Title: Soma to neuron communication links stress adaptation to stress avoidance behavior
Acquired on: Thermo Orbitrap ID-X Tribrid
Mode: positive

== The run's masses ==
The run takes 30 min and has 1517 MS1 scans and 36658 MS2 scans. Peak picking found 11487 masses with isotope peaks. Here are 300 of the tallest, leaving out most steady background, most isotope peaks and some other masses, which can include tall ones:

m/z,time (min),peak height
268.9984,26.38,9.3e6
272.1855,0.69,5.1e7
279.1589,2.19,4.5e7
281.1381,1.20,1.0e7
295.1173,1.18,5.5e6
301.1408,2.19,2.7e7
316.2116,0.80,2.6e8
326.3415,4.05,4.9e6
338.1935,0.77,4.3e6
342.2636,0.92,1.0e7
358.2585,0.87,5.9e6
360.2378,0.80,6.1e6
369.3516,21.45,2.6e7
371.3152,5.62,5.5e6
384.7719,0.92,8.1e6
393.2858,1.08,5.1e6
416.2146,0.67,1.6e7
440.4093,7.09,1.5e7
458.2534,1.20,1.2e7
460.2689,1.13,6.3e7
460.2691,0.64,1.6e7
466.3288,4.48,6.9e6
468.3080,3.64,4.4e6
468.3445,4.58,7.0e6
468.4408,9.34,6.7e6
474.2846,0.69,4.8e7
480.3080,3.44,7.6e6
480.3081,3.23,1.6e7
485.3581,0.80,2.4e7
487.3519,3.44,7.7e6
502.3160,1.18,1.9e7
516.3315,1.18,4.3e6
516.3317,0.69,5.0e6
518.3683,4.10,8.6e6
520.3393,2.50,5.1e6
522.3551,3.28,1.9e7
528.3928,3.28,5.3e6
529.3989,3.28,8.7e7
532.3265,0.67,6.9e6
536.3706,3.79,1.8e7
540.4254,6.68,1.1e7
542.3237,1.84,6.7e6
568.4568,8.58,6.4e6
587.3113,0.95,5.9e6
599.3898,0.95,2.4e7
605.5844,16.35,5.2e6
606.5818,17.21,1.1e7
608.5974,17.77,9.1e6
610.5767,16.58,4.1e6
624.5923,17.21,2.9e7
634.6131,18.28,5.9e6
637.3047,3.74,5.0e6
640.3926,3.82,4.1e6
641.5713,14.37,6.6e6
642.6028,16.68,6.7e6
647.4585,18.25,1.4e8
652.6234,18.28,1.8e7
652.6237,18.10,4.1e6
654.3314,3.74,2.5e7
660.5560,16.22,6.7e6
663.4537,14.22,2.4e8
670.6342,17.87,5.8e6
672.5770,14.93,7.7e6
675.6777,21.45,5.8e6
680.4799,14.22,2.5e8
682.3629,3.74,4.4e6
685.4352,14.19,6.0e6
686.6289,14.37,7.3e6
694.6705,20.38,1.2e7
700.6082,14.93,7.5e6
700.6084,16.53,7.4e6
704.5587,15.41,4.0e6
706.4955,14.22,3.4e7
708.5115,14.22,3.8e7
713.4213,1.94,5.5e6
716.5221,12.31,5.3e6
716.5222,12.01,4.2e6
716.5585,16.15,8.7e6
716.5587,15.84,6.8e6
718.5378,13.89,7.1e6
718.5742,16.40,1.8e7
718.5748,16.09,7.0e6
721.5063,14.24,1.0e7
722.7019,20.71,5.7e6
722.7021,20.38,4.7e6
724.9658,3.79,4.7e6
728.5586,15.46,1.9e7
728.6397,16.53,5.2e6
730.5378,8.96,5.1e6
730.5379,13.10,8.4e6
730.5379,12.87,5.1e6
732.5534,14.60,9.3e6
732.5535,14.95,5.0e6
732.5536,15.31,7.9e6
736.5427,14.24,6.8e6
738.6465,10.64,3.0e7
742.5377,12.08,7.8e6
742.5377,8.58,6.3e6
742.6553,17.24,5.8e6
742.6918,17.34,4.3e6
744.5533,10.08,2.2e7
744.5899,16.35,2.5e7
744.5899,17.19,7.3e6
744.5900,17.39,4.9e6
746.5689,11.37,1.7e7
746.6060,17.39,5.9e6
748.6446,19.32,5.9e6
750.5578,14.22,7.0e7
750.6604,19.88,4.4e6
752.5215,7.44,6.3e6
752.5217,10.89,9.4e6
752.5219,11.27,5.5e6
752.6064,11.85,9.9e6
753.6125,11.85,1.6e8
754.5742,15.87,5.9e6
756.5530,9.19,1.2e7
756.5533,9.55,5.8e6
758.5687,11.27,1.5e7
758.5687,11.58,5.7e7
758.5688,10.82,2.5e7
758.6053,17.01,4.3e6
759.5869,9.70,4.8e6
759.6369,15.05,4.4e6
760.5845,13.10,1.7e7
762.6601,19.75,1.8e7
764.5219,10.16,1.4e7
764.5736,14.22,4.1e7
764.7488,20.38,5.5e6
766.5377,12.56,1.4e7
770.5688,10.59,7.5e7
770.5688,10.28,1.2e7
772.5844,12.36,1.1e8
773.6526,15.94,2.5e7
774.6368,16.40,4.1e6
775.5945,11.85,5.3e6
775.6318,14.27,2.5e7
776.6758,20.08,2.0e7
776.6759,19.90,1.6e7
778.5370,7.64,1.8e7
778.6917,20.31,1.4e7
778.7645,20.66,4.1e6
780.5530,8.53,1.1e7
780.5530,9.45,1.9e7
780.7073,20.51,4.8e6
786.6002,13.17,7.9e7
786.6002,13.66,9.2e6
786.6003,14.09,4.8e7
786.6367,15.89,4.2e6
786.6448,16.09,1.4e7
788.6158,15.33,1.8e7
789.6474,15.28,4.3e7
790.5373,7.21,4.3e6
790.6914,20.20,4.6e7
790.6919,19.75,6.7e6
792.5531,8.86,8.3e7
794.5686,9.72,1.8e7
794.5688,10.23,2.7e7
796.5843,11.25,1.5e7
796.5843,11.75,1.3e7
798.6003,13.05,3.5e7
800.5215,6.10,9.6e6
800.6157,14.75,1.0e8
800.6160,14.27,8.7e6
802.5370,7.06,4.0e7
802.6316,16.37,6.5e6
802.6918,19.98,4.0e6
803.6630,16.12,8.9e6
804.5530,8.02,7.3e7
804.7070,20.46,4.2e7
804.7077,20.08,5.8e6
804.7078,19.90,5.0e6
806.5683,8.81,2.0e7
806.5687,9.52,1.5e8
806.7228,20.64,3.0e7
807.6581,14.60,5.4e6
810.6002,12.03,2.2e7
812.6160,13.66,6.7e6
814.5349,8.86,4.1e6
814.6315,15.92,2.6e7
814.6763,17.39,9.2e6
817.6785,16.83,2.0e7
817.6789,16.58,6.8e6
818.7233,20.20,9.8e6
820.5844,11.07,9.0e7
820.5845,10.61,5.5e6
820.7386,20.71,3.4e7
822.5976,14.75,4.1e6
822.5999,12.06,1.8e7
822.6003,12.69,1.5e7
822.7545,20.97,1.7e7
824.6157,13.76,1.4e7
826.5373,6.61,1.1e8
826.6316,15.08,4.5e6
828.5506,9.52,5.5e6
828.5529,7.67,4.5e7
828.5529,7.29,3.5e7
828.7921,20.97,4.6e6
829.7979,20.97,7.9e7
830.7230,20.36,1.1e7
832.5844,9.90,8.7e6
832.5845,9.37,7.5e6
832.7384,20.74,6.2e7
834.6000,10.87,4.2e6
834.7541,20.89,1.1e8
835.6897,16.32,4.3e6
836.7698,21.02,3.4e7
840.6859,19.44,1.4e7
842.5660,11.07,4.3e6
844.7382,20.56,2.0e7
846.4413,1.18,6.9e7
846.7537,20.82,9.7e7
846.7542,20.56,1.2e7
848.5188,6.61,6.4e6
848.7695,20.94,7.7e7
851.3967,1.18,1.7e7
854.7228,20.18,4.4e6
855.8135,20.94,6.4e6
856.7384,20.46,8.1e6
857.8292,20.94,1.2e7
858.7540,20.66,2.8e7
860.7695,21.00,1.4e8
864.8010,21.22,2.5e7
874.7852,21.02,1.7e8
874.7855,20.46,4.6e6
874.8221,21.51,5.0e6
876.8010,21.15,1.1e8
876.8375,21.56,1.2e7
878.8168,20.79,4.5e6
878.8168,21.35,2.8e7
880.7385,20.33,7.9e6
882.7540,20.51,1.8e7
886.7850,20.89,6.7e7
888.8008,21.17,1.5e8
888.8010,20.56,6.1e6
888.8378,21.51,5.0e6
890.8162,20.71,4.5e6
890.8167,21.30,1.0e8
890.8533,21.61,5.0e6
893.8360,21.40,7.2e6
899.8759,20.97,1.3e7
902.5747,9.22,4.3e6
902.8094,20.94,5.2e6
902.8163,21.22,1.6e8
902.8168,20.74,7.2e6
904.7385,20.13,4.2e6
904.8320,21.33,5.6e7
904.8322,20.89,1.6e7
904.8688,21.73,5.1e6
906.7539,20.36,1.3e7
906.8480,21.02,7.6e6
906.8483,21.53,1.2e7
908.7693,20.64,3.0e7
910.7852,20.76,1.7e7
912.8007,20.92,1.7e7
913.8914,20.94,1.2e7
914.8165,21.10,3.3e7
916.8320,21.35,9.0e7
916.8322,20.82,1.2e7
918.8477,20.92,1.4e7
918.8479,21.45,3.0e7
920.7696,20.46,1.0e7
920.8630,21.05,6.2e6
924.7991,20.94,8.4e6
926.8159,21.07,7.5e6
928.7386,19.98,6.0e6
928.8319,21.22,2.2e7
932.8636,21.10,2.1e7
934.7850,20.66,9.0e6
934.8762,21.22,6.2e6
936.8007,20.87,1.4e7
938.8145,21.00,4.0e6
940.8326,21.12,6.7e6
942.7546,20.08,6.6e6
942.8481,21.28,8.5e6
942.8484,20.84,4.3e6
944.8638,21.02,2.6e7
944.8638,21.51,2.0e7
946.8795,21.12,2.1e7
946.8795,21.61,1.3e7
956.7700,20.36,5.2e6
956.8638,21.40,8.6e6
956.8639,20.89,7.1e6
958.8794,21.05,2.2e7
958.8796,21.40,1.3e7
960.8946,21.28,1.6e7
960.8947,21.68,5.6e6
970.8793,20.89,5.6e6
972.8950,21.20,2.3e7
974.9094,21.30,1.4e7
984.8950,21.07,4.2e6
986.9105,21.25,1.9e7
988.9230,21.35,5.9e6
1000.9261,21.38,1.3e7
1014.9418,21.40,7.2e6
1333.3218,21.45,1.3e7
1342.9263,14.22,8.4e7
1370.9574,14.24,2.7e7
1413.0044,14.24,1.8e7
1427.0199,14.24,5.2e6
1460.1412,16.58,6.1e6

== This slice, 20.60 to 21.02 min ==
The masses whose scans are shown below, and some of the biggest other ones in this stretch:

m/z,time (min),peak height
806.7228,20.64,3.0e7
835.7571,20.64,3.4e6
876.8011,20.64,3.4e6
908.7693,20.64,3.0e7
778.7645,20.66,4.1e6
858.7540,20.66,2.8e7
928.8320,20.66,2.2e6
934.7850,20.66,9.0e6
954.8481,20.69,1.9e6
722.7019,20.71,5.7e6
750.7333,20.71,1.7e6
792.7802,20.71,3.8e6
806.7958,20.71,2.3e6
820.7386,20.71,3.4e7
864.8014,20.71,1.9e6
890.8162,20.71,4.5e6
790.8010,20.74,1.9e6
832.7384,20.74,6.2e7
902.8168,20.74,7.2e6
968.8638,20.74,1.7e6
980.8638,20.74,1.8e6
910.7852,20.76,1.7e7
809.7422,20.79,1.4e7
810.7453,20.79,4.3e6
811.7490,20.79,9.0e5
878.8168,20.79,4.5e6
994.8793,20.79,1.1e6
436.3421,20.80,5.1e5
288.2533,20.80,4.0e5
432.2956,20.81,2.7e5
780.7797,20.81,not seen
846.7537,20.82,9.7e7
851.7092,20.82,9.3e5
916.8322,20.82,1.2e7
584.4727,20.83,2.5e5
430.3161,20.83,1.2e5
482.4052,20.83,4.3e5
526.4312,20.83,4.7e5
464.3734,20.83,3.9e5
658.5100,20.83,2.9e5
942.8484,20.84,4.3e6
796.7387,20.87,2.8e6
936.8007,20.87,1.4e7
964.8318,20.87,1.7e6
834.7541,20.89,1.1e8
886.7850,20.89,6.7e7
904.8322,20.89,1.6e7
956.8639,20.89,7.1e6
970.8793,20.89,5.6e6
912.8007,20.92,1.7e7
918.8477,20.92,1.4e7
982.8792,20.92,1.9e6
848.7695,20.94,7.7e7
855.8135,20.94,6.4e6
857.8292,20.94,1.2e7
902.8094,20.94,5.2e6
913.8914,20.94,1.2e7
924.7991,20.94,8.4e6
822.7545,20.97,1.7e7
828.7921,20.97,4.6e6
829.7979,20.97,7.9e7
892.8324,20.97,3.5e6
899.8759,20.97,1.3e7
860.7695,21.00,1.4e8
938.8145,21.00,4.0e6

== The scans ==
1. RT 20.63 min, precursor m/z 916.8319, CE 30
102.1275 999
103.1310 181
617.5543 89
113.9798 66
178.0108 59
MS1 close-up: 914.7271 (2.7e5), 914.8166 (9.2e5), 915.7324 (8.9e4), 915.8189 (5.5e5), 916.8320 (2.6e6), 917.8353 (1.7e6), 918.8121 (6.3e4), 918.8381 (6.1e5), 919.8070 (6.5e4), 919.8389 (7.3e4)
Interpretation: Ion formula C58H110NO6+; adduct and structure open. Class: Glycerolipids. This scan alone may not settle the call.

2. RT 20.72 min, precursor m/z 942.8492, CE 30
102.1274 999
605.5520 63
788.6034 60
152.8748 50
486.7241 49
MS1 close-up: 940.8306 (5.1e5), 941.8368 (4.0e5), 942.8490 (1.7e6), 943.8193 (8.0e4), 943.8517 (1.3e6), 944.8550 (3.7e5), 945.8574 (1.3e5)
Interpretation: Tentative composition C60H112NO6+. This scan alone may not settle the call.

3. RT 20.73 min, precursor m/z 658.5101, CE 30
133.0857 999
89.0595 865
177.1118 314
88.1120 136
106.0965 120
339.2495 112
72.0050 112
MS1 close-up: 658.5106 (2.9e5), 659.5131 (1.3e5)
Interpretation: Likely formula C33H68O11 ([M+NH4]+, ion C33H72NO11+). Class: Organooxygen compounds.
Candidates for C33H68O11 [M+NH4]+, with the chance of each: C13-Alcohol-10-ethoxylate, CCCCCCCCCCCCCOCCOCCOCCOCCOCCOCCOCCOCCOCCOCCO: 0.23 | CCCCCCCCCCCC(C)OCCOCCOCCOCCOCCOCCOCCOCCOCCOCCO: 0.20 | CC(C)CCCCCCCCCCOCCOCCOCCOCCOCCOCCOCCOCCOCCOCCO: 0.05 | not listed: 0.52
Assigned peaks: 177.1118 C8H17O4+ | 133.0857 C6H13O3+ | 89.0595 C4H9O2+

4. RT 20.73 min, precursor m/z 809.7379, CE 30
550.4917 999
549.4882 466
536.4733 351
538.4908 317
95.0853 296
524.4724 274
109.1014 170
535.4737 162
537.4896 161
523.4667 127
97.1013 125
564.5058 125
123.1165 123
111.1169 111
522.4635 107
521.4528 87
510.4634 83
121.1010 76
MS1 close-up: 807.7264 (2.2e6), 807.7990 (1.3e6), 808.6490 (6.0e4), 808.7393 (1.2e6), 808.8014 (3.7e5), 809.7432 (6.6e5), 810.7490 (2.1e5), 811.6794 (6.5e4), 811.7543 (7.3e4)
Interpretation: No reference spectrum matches. No confident formula. Small ions: 123.1165 C9H15+, 121.1010 C9H13+, 111.1169 C8H15+, 109.1014 C8H13+, 97.1013 C7H13+, 95.0853 C7H11+.

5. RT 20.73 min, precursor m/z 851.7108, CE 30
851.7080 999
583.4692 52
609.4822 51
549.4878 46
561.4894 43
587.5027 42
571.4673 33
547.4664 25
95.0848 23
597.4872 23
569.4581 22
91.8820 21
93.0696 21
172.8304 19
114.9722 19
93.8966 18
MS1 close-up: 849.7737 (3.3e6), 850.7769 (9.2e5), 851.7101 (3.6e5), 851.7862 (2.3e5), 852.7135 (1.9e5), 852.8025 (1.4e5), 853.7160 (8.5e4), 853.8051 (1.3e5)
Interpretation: Tentative composition C53H96NaO6+.
Assigned peaks: 851.7080 C53H96NaO6+ precursor | 597.4872 C39H65O4+ | 587.5027 C38H67O4+ | 583.4692 C36H64NaO4+ | 571.4673 C35H64NaO4+ | 549.4878 C35H65O4+ | 95.0848 C7H11+ | 93.0696 C7H9+

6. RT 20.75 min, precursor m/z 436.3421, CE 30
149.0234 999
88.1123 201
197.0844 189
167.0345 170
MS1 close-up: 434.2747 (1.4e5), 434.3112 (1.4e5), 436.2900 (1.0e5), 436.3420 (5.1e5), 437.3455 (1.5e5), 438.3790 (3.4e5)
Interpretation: Tentative composition C26H46NO4+. Class: Benzene and substituted derivatives.
Assigned peaks: 167.0345 C8H7O4+ | 149.0234 C8H5O3+

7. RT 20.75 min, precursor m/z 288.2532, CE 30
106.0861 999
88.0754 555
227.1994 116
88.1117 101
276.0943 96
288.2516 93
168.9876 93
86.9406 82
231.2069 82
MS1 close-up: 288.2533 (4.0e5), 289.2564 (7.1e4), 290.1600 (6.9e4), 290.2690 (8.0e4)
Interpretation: Lauryl diethanolamide, CCCCCCCCCCCC(=O)N(CCO)CCO or a close isomer (C16H33NO3, [M+H]+). Class: Fatty Acyls.
Candidates for C16H33NO3 [M+H]+, with the chance of each: Lauryl diethanolamide, CCCCCCCCCCCC(=O)N(CCO)CCO: 0.16 | not listed: 0.84
Assigned peaks: 288.2516 C16H34NO3+ precursor | 227.1994 C14H27O2+ | 106.0861 C4H12NO2+ | 88.1117 C5H14N+ | 88.0754 C4H10NO+

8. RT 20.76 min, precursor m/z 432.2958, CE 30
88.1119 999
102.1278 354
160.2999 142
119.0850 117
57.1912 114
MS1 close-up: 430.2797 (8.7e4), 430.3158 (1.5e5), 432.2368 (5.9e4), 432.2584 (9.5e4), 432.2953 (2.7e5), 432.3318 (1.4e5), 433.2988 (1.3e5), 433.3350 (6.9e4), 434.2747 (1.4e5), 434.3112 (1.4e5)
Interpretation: Tentative composition C22H42NO7+. The spectrum may be mixed.
Candidates for C22H38O7 [M+NH4]+, with the chance of each: Ascorbyl palmitate, CCCCCCCCCCCCCCCC(=O)OCC(O)C1OC(=O)C(O)=C1O: 0.14 | not listed: 0.86
Assigned peaks: 119.0850 C9H11+ | 102.1278 C6H16N+ | 88.1119 C5H14N+

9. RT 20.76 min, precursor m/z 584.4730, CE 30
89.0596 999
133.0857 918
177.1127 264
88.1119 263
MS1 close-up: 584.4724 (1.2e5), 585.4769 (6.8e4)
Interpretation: Ion formula C30H66NO9+; adduct and structure open. Class: Organooxygen compounds.
Assigned peaks: 177.1127 C8H17O4+ | 133.0857 C6H13O3+ | 89.0596 C4H9O2+

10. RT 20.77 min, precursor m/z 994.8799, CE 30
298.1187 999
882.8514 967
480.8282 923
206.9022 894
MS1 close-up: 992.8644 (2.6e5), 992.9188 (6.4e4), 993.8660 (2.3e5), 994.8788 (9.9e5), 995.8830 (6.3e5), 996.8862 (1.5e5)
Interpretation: Tentative composition C64H116NO6+.
Assigned peaks: 882.8514 C63H110O+• | 298.1187 C18H18O4+•

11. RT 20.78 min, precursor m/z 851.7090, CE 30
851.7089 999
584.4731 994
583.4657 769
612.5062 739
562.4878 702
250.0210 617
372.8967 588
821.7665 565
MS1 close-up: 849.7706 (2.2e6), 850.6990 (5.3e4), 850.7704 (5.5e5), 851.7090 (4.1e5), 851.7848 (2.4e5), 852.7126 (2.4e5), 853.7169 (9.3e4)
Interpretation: Tentative composition C53H96NaO6+. This scan alone may not settle the call.

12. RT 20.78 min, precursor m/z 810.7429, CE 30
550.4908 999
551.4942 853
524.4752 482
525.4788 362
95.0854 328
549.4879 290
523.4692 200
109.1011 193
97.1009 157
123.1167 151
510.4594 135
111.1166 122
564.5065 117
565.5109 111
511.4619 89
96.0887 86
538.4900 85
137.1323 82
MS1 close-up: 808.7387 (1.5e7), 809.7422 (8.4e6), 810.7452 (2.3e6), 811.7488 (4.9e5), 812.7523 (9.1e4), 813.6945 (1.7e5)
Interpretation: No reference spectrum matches. No confident formula. Small ions: 137.1323 C10H17+, 123.1167 C9H15+, 111.1166 C8H15+, 109.1011 C8H13+, 97.1009 C7H13+, 95.0854 C7H11+.

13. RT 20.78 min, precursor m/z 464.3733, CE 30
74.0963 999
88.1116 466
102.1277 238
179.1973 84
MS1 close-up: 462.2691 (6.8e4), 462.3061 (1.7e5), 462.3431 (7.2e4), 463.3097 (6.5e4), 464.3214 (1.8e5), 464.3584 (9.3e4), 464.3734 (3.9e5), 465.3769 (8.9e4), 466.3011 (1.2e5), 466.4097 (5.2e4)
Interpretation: Ion formula C28H50NO4+; adduct and structure open.
Assigned peaks: 102.1277 C6H16N+ | 88.1116 C5H14N+ | 74.0963 C4H12N+

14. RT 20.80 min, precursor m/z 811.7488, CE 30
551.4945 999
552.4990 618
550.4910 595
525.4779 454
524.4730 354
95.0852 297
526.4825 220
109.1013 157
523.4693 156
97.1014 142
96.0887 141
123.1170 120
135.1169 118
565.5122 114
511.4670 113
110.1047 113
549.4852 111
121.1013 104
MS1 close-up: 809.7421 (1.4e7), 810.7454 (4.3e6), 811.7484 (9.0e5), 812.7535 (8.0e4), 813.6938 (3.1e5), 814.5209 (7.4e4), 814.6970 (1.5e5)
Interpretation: Ion formula C49H99N2O6+; adduct and structure open. This ion alone may not settle the call.

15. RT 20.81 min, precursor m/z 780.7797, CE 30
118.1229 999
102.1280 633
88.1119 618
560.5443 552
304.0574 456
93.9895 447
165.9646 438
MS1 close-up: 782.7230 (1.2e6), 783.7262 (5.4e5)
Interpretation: Tentative composition C50H102NO4+.

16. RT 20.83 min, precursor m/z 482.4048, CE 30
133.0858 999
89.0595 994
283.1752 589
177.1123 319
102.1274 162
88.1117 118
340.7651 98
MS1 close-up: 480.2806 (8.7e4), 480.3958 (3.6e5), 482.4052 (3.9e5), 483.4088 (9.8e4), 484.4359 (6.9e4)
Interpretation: Likely formula C25H52O7 ([M+NH4]+, ion C25H56NO7+). Class: Organooxygen compounds.
Candidates for C25H52O7 [M+NH4]+, with the chance of each: CCCCCCCCCCCCCOCCOCCOCCOCCOCCOCCO: 0.28 | CCCCCCCCCCCC(C)OCCOCCOCCOCCOCCOCCO (in silico): 0.06 | not listed: 0.66
Assigned peaks: 283.1752 C12H27O7+

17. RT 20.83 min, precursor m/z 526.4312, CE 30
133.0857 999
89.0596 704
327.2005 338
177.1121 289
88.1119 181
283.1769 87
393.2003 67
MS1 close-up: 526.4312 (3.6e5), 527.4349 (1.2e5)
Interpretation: Likely formula C27H56O8 ([M+NH4]+, ion C27H60NO8+). Class: Organooxygen compounds.
Candidates for C27H56O8 [M+NH4]+, with the chance of each: CCCCCCCCCCCCCOCCOCCOCCOCCOCCOCCOCCO: 0.19 | CCCCCCCCCCCC(C)OCCOCCOCCOCCOCCOCCOCCO (in silico): 0.10 | not listed: 0.71
Assigned peaks: 327.2005 C14H31O8+

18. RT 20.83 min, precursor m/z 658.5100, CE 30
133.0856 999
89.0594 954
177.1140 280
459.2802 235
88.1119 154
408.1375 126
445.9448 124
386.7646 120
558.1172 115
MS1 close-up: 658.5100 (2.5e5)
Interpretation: Ion formula C33H72NO11+; adduct and structure open. Class: Organooxygen compounds.
Assigned peaks: 459.2802 C20H43O11+ | 177.1140 C11H15NO+• | 133.0856 C6H13O3+ | 89.0594 C4H9O2+

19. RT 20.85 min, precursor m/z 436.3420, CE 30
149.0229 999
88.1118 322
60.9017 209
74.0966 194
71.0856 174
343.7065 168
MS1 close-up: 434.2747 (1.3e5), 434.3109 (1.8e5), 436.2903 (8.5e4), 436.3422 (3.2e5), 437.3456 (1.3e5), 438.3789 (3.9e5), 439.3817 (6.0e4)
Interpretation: Tentative composition C26H46NO4+.
Candidates for C26H42O4 [M+NH4]+, with the chance of each: Dinonyl phthalate, CCCCCCCCCOC(=O)c1ccccc1C(=O)OCCCCCCCCC: 0.15 | Octyl decyl phthalate, CCCCCCCCCCOC(=O)c1ccccc1C(=O)OCCCCCCCC: 0.04 | not listed: 0.81
Assigned peaks: 149.0229 C8H5O3+ | 88.1118 C5H14N+ | 74.0966 C4H12N+ | 71.0856 C5H11+

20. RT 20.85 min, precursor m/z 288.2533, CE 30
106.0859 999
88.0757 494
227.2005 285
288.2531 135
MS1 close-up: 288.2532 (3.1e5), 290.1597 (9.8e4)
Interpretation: Lauryl diethanolamide, CCCCCCCCCCCC(=O)N(CCO)CCO or a close isomer (C16H33NO3, [M+H]+). Class: Fatty Acyls.
Candidates for C16H33NO3 [M+H]+, with the chance of each: Lauryl diethanolamide, CCCCCCCCCCCC(=O)N(CCO)CCO: 0.16 | not listed: 0.84
Assigned peaks: 288.2531 C16H34NO3+ precursor | 227.2005 C14H27O2+ | 106.0859 C4H12NO2+ | 88.0757 C4H10NO+

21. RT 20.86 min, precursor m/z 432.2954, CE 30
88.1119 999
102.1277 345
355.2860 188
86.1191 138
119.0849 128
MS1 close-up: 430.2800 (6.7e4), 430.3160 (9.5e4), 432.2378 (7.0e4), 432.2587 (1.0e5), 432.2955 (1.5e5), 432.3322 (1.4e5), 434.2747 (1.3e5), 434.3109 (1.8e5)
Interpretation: Tentative composition C22H42NO7+. The spectrum may be mixed.
Assigned peaks: 119.0849 C9H11+ | 102.1277 C6H16N+ | 88.1119 C5H14N+

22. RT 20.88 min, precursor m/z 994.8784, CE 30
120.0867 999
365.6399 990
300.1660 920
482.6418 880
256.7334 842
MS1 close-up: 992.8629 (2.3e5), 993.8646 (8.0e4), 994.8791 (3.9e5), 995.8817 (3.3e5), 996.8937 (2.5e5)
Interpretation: Tentative composition C64H116NO6+. Some main peaks are unassigned, so the spectrum may be mixed.

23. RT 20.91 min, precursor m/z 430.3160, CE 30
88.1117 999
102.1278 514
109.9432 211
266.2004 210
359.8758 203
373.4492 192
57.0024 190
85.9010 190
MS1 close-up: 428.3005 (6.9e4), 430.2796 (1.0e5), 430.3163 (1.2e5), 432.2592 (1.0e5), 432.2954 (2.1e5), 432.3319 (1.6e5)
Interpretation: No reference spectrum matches. Tentative formulas, best first: C23H44NO6+, score 0.42. Small ions: 102.1278 C6H16N+, 88.1117 C5H14N+.

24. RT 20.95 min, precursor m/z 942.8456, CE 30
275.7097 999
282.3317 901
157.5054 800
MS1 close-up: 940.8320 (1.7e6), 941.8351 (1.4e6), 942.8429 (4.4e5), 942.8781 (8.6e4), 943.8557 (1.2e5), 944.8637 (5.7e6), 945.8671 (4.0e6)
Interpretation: Tentative composition C60H112NO6+. This scan alone may not settle the call. Some main peaks are unassigned, so the spectrum may be mixed.

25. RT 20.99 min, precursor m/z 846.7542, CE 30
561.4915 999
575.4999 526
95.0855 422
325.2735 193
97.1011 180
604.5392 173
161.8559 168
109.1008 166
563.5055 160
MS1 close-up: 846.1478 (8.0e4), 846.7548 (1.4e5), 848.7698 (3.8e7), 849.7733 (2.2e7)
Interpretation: Ion formula C53H100NO6+; adduct and structure open.

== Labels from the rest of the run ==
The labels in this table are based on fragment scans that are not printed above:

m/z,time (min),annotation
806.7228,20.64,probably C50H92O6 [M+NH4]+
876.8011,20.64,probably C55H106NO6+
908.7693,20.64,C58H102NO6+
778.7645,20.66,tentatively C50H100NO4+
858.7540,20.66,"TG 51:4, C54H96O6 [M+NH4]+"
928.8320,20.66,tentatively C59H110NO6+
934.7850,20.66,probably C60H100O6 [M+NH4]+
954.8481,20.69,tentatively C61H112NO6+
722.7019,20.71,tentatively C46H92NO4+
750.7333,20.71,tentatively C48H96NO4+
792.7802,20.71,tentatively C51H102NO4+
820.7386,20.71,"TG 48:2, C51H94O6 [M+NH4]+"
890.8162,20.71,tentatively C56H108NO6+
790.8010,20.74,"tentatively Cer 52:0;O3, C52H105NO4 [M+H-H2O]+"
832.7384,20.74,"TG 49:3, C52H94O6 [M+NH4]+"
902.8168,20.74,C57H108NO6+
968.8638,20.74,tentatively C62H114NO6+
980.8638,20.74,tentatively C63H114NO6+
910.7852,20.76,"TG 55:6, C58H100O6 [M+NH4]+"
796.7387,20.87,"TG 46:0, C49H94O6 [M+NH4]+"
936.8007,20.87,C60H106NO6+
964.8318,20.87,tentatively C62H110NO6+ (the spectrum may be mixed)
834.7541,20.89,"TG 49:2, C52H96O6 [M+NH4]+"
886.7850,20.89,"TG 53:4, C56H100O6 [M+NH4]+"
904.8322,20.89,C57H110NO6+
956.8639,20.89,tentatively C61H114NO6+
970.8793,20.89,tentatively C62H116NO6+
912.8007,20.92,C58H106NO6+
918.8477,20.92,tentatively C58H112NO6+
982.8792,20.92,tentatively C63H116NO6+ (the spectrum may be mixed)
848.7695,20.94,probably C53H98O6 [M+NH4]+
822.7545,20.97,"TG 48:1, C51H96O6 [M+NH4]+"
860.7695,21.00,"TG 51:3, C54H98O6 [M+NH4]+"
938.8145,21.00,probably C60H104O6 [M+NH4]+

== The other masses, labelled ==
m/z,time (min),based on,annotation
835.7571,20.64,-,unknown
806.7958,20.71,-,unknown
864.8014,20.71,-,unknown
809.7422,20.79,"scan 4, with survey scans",probably an isotope peak of 808.7387
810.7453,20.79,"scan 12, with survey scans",probably an isotope peak of 808.7387
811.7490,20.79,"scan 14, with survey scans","probably an isotope peak of 808.7387, and not the ion that its scan alone suggests"
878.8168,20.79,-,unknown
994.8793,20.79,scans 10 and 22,tentatively C64H116NO6+
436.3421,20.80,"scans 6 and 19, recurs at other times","tentatively C26H46NO4+ (perhaps background, or a peak's tail)"
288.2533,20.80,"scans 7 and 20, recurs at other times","Lauryl diethanolamide or an isomer, C16H33NO3 [M+H]+, usually a lab contaminant (perhaps background, or a peak's tail)"
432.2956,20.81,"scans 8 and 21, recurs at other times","tentatively C22H42NO7+ (the spectrum may be mixed) (perhaps background, or a peak's tail)"
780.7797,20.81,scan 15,"tentatively C50H102NO4+ (not in the survey scan, so doubtful)"
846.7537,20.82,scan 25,probably C53H100NO6+
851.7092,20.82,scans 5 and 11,tentatively C53H96NaO6+
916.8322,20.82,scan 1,probably C58H110NO6+
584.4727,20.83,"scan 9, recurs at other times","C30H66NO9+ (perhaps background, or a peak's tail)"
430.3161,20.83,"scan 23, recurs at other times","unknown (perhaps background, or a peak's tail)"
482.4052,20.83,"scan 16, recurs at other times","probably C25H52O7 [M+NH4]+ (perhaps background, or a peak's tail)"
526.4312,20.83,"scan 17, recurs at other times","probably C27H56O8 [M+NH4]+ (perhaps background, or a peak's tail)"
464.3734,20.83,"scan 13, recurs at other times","C28H50NO4+ (perhaps background, or a peak's tail)"
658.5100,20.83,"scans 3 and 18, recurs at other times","probably C33H68O11 [M+NH4]+ (perhaps background, or a peak's tail)"
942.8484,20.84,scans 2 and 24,tentatively C60H112NO6+
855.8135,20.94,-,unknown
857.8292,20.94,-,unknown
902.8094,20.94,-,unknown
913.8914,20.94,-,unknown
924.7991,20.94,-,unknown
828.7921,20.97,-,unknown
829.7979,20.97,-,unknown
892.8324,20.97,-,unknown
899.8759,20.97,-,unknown